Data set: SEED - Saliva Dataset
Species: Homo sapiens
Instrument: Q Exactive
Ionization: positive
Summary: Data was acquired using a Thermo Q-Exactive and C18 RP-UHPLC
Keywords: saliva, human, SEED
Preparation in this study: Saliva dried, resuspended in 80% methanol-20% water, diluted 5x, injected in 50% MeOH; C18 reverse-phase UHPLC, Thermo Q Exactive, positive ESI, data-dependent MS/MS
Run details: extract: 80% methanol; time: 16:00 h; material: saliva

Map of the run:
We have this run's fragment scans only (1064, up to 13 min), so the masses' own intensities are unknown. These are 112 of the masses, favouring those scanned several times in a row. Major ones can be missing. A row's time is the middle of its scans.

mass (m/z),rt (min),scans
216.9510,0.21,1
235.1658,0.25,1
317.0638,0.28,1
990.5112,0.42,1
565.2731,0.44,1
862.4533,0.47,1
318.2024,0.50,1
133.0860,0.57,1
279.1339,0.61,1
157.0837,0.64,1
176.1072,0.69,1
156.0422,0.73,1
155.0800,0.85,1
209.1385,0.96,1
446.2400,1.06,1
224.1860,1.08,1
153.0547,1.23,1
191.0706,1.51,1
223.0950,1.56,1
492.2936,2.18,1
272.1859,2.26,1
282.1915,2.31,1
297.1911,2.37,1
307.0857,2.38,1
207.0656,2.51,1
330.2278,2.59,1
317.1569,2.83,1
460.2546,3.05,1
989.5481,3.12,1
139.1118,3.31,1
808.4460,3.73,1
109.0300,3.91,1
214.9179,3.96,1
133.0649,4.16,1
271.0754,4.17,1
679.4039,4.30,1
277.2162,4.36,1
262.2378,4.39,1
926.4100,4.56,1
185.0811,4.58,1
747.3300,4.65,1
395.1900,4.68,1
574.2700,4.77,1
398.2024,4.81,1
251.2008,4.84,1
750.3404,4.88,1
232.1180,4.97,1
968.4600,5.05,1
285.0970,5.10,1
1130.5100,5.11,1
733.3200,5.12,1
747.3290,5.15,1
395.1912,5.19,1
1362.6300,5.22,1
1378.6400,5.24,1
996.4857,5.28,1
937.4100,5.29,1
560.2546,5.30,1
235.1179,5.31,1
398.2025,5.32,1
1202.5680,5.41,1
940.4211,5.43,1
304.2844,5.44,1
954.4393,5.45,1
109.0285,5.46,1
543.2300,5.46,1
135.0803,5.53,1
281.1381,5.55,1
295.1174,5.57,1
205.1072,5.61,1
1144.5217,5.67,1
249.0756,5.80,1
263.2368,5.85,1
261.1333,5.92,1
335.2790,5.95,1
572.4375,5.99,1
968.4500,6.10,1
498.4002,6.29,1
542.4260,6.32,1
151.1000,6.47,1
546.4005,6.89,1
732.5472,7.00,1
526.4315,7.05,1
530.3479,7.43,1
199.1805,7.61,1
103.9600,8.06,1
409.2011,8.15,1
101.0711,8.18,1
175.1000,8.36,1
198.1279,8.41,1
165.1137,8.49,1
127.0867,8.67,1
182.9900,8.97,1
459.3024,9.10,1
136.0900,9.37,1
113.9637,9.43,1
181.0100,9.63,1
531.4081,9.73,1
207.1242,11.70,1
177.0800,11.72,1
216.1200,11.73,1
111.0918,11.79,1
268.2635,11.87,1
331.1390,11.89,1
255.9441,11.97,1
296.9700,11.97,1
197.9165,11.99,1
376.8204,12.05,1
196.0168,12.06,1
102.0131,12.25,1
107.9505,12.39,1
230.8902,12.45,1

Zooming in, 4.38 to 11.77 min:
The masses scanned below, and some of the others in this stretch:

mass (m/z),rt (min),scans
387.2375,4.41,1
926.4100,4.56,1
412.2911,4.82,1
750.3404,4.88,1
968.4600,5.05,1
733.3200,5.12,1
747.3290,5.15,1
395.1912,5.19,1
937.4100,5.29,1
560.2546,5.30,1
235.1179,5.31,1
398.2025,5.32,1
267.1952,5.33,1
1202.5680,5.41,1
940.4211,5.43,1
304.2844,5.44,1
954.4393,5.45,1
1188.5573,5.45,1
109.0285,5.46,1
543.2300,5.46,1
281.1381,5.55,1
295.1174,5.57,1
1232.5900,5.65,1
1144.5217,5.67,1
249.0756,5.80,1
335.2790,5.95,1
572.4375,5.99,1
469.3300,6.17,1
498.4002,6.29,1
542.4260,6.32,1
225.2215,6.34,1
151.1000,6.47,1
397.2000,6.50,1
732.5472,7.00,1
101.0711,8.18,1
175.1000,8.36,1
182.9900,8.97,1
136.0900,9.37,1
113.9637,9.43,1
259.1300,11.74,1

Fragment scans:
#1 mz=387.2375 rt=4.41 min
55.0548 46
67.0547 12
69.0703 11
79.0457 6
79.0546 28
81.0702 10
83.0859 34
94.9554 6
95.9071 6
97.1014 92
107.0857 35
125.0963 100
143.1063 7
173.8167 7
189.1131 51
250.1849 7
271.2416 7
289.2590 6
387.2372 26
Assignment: Ion formula C20H35O7+; adduct and structure open.
Peak formulas, by exact mass:
387.2372: C20H35O7+ precursor
189.1131: C9H17O4+
143.1063: C8H15O2+
125.0963: C8H13O+
107.0857: C8H11+
97.1014: C7H13+
83.0859: C6H11+
81.0702: C6H9+
79.0546: C6H7+
69.0703: C5H9+
67.0547: C5H7+
55.0548: C4H7+

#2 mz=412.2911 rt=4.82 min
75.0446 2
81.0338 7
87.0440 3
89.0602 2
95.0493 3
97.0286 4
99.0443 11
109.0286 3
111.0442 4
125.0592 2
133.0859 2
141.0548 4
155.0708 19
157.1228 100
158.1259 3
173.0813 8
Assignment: Ion formula probably C19H42NO8+.
Peak formulas, by exact mass:
173.0813: C8H13O4+
157.1228: C9H17O2+
155.0708: C8H11O3+
99.0443: C5H7O2+
81.0338: C5H5O+

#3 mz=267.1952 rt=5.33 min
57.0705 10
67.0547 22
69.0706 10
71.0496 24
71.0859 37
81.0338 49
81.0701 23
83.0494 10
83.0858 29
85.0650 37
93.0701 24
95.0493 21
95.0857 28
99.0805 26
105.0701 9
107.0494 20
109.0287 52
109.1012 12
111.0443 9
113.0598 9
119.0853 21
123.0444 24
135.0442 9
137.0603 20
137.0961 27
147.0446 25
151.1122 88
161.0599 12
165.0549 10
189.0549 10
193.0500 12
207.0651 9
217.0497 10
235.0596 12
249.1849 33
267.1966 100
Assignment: Ion formula C16H27O3+; adduct and structure open.
Peak formulas, by exact mass:
267.1966: C16H27O3+ precursor
249.1849: C16H25O2+
151.1122: C10H15O+
137.0961: C9H13O+
137.0603: C8H9O2+
135.0442: C8H7O2+
123.0444: C7H7O2+
119.0853: C9H11+
113.0598: C6H9O2+
111.0443: C6H7O2+
109.1012: C8H13+
109.0287: C6H5O2+
107.0494: C7H7O+
105.0701: C8H9+
99.0805: C6H11O+
95.0857: C7H11+
95.0493: C6H7O+
93.0701: C7H9+
85.0650: C5H9O+
83.0858: C6H11+
83.0494: C5H7O+
81.0701: C6H9+
81.0338: C5H5O+
71.0859: C5H11+
71.0496: C4H7O+
69.0706: C5H9+
67.0547: C5H7+
57.0705: C4H9+

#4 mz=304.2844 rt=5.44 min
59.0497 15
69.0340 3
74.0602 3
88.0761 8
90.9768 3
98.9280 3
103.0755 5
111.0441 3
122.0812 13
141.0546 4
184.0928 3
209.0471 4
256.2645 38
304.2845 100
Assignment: Ion formula C17H38NO3+; adduct and structure open. Class: Organonitrogen compounds. This scan alone may not settle the call.
Structure candidates for C17H37NO3 [M+H]+, most likely first:
0.44 N,N-bis(2-hydroxyethyl)tridecan-1-amine oxide, CCCCCCCCCCCCC[N+]([O-])(CCO)CCO
0.56 other
Peak formulas, by exact mass:
304.2845: C17H38NO3+ precursor
256.2645: C16H34NO+
122.0812: C4H12NO3+
103.0755: C5H11O2+
88.0761: C4H10NO+
74.0602: C3H8NO+
69.0340: C4H5O+
59.0497: C3H7O+

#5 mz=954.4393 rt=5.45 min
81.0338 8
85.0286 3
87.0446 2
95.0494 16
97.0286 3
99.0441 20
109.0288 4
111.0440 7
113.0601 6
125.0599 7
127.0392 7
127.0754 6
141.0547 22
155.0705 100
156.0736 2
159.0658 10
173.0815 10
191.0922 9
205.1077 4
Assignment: Small ions: 159.0658 C7H11O4+, 155.0705 C8H11O3+, 141.0547 C7H9O3+, 127.0754 C7H11O2+, 127.0392 C6H7O3+, 125.0599 C7H9O2+, 113.0601 C6H9O2+, 111.0440 C6H7O2+, 99.0441 C5H7O2+, 95.0494 C6H7O+, 81.0338 C5H5O+.

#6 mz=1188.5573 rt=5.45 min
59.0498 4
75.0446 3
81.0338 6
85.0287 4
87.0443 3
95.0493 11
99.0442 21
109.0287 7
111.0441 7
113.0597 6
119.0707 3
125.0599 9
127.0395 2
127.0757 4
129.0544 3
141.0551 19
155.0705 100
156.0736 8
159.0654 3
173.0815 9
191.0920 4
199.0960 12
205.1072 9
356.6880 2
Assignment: Small ions: 155.0705 C8H11O3+, 141.0551 C7H9O3+, 125.0599 C7H9O2+, 113.0597 C6H9O2+, 111.0441 C6H7O2+, 109.0287 C6H5O2+, 99.0442 C5H7O2+, 95.0493 C6H7O+, 81.0338 C5H5O+.

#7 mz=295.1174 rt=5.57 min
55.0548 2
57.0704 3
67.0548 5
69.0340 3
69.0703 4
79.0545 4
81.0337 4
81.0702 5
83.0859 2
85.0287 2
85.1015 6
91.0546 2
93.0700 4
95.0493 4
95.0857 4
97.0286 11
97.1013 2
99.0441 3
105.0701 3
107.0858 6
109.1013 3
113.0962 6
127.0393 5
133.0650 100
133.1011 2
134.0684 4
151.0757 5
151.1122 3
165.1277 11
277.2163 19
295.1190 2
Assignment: Ion formula C15H19O6+; adduct and structure open.
Peak formulas, by exact mass:
295.1190: C15H19O6+ precursor
165.1277: C11H17O+
151.0757: C9H11O2+
133.0650: C9H9O+
127.0393: C6H7O3+
113.0962: C7H13O+
107.0858: C8H11+
97.0286: C5H5O2+
95.0857: C7H11+
85.1015: C6H13+
81.0702: C6H9+
67.0548: C5H7+

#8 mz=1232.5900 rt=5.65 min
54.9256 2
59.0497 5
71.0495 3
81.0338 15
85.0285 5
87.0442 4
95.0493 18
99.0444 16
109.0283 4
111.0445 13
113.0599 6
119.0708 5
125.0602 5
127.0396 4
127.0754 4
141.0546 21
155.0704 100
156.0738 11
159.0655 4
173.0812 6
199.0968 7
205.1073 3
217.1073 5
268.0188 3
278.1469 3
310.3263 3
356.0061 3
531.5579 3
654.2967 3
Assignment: Small ions: 173.0812 C8H13O4+, 155.0704 C8H11O3+, 141.0546 C7H9O3+, 125.0602 C7H9O2+, 113.0599 C6H9O2+, 111.0445 C6H7O2+, 99.0444 C5H7O2+, 95.0493 C6H7O+, 81.0338 C5H5O+, 59.0497 C3H7O+.

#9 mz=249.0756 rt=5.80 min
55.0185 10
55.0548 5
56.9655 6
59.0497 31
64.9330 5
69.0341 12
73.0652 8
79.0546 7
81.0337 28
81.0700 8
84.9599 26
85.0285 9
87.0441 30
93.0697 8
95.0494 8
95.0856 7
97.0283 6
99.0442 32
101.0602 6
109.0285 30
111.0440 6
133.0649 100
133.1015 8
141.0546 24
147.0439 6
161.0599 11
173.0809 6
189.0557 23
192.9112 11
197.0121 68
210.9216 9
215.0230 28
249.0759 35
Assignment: Ion formula probably C13H13O5+.
Peak formulas, by exact mass:
249.0759: C13H13O5+ precursor
189.0557: C11H9O3+
161.0599: C10H9O2+
147.0439: C9H7O2+
141.0546: C7H9O3+
133.1015: C10H13+
133.0649: C9H9O+
111.0440: C6H7O2+
109.0285: C6H5O2+
101.0602: C5H9O2+
99.0442: C5H7O2+
97.0283: C5H5O2+
95.0494: C6H7O+
93.0697: C7H9+
87.0441: C4H7O2+
85.0285: C4H5O2+
81.0700: C6H9+
81.0337: C5H5O+
79.0546: C6H7+
69.0341: C4H5O+
59.0497: C3H7O+
55.0548: C4H7+
55.0185: C3H3O+

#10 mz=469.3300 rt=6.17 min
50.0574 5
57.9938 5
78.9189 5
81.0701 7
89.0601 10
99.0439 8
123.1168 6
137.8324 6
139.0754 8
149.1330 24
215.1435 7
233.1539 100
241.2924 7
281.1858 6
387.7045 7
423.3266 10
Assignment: Ion formula probably C30H45O4+. This spectrum alone may not be enough to confirm it.
Peak formulas, by exact mass:
423.3266: C29H43O2+
233.1539: C15H21O2+
215.1435: C15H19O+
149.1330: C11H17+
139.0754: C8H11O2+
123.1168: C9H15+
99.0439: C5H7O2+
81.0701: C6H9+

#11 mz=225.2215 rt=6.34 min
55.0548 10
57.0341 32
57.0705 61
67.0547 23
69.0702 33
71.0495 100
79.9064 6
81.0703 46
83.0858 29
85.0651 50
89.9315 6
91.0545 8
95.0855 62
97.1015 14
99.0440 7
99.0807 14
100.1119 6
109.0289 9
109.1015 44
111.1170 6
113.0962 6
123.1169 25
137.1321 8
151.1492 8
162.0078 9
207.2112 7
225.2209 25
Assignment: Ion formula C15H29O+; adduct and structure open.
Peak formulas, by exact mass:
225.2209: C15H29O+ precursor
207.2112: C15H27+
151.1492: C11H19+
137.1321: C10H17+
123.1169: C9H15+
113.0962: C7H13O+
111.1170: C8H15+
109.1015: C8H13+
99.0807: C6H11O+
97.1015: C7H13+
95.0855: C7H11+
85.0651: C5H9O+
83.0858: C6H11+
81.0703: C6H9+
71.0495: C4H7O+
69.0702: C5H9+
67.0547: C5H7+
57.0705: C4H9+
57.0341: C3H5O+
55.0548: C4H7+

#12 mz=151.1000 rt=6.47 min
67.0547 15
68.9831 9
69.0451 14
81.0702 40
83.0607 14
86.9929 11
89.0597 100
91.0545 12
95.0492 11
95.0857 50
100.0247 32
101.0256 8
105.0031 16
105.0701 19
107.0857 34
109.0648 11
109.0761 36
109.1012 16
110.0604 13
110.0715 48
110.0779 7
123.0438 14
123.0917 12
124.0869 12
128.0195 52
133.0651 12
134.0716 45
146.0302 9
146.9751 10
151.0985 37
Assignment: Ion formula C7H11N4+; adduct and structure open.

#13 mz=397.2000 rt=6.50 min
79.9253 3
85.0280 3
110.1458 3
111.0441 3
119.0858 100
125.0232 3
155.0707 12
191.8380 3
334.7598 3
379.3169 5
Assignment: Ion formula C24H29O5+; adduct and structure open.
Structure candidates for C24H30O6 [M+H-H2O]+, most likely first:
0.21 Dimethyldibenzylidene sorbitol, Cc1ccc(C2OC3COC(c4ccc(C)c(C)c4)OC3C(C(O)CO)O2)cc1C
0.07 Cc1ccc(C)c(C2OC3COC(c4cc(C)ccc4C)OC3C(C(O)CO)O2)c1
0.72 other
Peak formulas, by exact mass:
155.0707: C8H11O3+
119.0858: C9H11+

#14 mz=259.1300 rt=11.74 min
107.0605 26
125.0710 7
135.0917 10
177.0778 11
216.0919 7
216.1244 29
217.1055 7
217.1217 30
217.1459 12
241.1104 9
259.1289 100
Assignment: Formula candidates: C12H15N6O+ 0.48. Neutral losses: HNCO to 216.1244. Small ions: 135.0917 C8H11N2+, 125.0710 C6H9N2O+, 107.0605 C6H7N2+.

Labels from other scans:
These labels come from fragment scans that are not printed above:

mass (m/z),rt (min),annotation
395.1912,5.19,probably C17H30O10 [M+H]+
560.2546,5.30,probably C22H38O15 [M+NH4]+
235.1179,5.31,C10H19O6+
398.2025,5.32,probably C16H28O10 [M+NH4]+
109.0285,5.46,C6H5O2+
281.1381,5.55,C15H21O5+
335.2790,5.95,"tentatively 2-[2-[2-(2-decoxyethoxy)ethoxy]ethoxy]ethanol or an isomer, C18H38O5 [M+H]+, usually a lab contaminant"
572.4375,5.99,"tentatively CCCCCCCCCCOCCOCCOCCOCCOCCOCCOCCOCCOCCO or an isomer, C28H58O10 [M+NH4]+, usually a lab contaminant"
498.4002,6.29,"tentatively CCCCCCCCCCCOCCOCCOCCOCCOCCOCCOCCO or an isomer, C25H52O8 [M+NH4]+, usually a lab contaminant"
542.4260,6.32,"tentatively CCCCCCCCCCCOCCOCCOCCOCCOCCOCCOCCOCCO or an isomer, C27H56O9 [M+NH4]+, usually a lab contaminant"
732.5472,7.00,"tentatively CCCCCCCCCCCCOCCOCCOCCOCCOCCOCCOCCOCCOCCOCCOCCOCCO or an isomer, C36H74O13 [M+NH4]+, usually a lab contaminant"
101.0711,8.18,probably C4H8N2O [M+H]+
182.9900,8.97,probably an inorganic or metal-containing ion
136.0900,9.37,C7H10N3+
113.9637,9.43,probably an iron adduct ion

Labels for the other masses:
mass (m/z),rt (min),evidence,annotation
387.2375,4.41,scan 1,C20H35O7+
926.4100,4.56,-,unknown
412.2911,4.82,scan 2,tentatively C19H42NO8+
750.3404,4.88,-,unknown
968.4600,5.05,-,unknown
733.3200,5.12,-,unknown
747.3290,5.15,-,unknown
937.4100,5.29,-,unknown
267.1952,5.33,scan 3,C16H27O3+
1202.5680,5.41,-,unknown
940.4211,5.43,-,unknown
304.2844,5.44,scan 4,probably C17H38NO3+
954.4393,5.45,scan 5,unknown
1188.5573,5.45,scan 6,unknown
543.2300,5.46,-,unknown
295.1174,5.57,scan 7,C15H19O6+
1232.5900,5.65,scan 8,unknown
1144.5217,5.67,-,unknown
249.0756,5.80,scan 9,tentatively C13H13O5+
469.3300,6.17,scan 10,tentatively C30H45O4+
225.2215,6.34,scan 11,C15H29O+
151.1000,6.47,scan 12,probably C7H11N4+
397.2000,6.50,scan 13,C24H29O5+
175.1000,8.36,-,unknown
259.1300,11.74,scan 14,unknown